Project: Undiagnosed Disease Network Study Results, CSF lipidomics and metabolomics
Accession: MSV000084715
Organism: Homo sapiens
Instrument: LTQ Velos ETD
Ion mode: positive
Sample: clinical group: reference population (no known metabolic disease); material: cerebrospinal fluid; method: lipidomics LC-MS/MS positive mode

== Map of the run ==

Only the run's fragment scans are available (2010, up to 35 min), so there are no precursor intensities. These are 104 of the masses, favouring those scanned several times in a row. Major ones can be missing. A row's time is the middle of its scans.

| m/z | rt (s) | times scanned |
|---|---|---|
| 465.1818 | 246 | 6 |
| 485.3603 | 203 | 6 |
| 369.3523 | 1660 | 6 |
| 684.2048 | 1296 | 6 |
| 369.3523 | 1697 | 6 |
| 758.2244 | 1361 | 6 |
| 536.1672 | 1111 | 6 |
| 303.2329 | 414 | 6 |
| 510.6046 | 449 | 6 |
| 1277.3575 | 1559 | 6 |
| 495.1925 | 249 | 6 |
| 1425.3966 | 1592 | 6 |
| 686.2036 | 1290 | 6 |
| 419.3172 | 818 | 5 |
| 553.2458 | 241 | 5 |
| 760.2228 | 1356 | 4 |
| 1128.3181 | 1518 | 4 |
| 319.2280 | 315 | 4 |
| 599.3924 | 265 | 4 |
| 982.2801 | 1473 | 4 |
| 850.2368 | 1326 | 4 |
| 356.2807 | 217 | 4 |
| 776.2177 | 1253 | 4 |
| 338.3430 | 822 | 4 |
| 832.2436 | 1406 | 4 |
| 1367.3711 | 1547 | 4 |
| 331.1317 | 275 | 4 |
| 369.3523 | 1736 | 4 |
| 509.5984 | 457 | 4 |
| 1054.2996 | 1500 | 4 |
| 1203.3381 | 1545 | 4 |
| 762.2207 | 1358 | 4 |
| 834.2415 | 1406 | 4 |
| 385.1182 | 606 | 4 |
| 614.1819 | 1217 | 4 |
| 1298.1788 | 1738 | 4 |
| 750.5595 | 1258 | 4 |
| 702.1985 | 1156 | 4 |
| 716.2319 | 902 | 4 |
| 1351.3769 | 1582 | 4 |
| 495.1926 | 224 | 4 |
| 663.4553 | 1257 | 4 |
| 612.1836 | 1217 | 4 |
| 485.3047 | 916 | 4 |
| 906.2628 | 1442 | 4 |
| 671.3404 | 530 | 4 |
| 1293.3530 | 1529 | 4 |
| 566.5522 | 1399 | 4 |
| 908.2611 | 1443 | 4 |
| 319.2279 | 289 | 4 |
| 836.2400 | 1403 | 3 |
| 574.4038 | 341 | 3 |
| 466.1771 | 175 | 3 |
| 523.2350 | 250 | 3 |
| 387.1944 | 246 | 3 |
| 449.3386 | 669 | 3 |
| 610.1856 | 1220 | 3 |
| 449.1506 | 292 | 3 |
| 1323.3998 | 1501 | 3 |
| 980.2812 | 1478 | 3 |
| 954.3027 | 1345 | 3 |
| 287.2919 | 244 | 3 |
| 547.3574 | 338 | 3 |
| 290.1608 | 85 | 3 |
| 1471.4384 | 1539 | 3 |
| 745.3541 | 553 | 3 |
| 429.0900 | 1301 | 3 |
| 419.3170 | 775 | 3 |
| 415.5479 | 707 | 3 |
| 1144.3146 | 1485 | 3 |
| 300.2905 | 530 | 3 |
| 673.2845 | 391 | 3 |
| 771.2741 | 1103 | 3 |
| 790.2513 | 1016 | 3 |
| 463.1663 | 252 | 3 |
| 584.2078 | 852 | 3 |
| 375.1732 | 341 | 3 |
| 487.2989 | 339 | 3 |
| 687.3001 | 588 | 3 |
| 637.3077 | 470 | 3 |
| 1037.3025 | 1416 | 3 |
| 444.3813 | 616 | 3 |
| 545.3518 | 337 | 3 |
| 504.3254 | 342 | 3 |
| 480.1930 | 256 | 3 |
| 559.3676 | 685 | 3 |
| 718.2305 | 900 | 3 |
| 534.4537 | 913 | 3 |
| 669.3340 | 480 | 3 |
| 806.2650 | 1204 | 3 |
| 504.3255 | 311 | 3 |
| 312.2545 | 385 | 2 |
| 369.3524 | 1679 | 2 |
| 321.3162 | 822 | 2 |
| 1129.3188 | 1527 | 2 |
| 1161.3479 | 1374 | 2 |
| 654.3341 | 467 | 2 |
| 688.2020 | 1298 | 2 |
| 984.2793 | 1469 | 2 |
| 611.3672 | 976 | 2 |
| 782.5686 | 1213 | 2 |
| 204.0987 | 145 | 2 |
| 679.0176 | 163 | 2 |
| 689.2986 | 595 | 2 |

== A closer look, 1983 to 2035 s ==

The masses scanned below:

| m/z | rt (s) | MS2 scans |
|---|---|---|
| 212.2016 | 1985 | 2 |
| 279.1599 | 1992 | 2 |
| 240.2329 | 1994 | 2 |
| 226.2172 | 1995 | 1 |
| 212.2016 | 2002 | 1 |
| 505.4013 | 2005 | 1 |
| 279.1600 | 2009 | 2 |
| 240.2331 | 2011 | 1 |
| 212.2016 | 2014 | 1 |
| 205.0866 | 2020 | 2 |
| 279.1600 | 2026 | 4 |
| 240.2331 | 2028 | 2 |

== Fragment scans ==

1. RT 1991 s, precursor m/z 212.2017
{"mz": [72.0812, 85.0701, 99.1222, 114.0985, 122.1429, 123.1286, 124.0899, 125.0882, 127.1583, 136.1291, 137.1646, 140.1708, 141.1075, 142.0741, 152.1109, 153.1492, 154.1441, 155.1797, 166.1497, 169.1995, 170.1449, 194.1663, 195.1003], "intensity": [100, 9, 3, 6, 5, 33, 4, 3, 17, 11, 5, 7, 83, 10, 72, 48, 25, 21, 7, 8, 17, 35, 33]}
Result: Low-mass fragments fit 155.1797 C11H23+, 72.0812 C4H10N+. No confident formula. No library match.

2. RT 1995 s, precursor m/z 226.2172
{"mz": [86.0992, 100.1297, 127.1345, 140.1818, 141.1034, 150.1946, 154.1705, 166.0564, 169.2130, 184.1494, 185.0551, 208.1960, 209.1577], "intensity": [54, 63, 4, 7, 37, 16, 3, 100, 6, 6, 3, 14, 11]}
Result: Ion formula probably C14H28NO+. A better scan would help confirm this.

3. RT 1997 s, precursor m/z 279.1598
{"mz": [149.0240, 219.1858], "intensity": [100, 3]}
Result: Likely formula C16H22O4 ([M+H]+, ion C16H23O4+). Confidence 0.83. Likely class: Benzene and substituted derivatives.
Assigned peaks: 149.0240 C8H5O3+

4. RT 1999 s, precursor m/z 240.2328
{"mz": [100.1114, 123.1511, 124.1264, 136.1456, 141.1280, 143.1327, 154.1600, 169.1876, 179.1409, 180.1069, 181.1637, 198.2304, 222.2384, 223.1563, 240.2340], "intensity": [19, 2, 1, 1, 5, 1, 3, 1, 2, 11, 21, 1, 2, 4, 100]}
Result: Low-mass fragments fit 154.1600 C10H20N+, 141.1280 C9H17O+. No confident formula. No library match.

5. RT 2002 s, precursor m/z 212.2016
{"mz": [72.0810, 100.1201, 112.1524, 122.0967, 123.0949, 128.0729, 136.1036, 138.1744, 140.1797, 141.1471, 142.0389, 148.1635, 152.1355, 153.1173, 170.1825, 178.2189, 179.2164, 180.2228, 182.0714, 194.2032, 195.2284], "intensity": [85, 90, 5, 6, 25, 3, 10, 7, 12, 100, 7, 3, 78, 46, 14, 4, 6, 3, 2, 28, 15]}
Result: Ion formula probably C13H26NO+.

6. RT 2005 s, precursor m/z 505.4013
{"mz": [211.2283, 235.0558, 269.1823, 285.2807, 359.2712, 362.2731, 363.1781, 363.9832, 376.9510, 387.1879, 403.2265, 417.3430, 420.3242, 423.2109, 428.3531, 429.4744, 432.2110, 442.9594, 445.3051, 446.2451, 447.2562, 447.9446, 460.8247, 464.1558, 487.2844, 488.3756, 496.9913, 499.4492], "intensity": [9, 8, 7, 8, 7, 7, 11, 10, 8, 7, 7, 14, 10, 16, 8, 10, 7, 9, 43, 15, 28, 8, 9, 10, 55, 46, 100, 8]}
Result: Ion formula probably C30H53N2O4+. A better scan would help confirm this.

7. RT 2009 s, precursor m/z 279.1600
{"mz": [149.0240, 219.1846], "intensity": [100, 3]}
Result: Likely formula C16H22O4 ([M+H]+, ion C16H23O4+). Confidence 0.84. Likely class: Benzene and substituted derivatives.
Assigned peaks: 149.0240 C8H5O3+
Candidates for C16H22O4 [M+H]+, with the chance of each: Dibutyl phthalate, CCCCOC(=O)c1ccccc1C(=O)OCCCC (34%) | Octyl hydrogen phthalate, CCCCCCCCOC(=O)c1ccccc1C(=O)O (7%) | Diisobutyl phthalate, CC(C)COC(=O)c1ccccc1C(=O)OCC(C)C (6%) | not listed (53%)

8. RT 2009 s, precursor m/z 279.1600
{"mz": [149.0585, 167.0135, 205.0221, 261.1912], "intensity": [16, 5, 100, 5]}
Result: Ion formula C16H23O4+; adduct and structure open. A better scan would help confirm this. Some main peaks are unassigned, so the spectrum may be mixed.

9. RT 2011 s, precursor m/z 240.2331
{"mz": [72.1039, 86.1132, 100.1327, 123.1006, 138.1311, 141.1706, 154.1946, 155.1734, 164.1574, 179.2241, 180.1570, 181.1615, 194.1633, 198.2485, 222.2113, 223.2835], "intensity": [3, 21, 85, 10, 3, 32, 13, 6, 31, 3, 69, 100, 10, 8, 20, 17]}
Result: Ion formula probably C15H30NO+. A better scan would help confirm this.

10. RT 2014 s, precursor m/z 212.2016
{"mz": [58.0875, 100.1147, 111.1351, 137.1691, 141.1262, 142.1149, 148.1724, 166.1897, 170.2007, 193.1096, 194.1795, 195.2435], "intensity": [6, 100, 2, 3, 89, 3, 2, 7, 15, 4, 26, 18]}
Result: Ion formula probably C13H26NO+.

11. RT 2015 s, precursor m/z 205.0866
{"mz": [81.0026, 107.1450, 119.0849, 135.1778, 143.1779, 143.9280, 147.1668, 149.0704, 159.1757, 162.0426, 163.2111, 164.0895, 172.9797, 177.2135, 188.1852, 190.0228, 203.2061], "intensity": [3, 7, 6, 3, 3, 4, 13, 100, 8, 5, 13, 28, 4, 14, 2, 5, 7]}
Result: Ion formula probably C12H13O3+. A better scan would help confirm this. Some main peaks are unassigned, so the spectrum may be mixed.

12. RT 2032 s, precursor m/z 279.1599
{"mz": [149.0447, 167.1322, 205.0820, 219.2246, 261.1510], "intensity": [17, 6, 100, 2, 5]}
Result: Likely formula C16H22O4 ([M+H]+, ion C16H23O4+). Some main peaks are unassigned, so the spectrum may be mixed.

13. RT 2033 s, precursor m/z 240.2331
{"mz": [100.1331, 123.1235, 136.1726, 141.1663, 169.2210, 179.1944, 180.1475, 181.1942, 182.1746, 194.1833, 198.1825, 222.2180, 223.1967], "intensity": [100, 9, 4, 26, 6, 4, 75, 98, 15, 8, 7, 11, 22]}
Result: Ion formula probably C15H30NO+. A better scan would help confirm this.

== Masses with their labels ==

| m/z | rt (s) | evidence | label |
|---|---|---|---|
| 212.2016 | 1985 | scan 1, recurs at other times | not assigned (perhaps background, or a peak's tail) |
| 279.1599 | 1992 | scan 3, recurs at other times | probably C16H22O4 [M+H]+ (perhaps background, or a peak's tail) |
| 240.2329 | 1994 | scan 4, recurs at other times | not assigned (perhaps background, or a peak's tail) |
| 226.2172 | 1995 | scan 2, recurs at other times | tentatively C14H28NO+ (perhaps background, or a peak's tail) |
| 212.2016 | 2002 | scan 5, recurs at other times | tentatively C13H26NO+ (perhaps background, or a peak's tail) |
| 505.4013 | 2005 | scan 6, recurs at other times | tentatively C30H53N2O4+ (perhaps background, or a peak's tail) |
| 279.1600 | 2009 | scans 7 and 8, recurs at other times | probably C16H22O4 [M+H]+ (perhaps background, or a peak's tail) |
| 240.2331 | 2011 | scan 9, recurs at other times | tentatively C15H30NO+ (perhaps background, or a peak's tail) |
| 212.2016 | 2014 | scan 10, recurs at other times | tentatively C13H26NO+ (perhaps background, or a peak's tail) |
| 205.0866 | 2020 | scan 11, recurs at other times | tentatively C12H13O3+ (the spectrum may be mixed) (perhaps background, or a peak's tail) |
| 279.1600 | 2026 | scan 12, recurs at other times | probably C16H22O4 [M+H]+ (the spectrum may be mixed) (perhaps background, or a peak's tail) |
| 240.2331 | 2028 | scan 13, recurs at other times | tentatively C15H30NO+ (perhaps background, or a peak's tail) |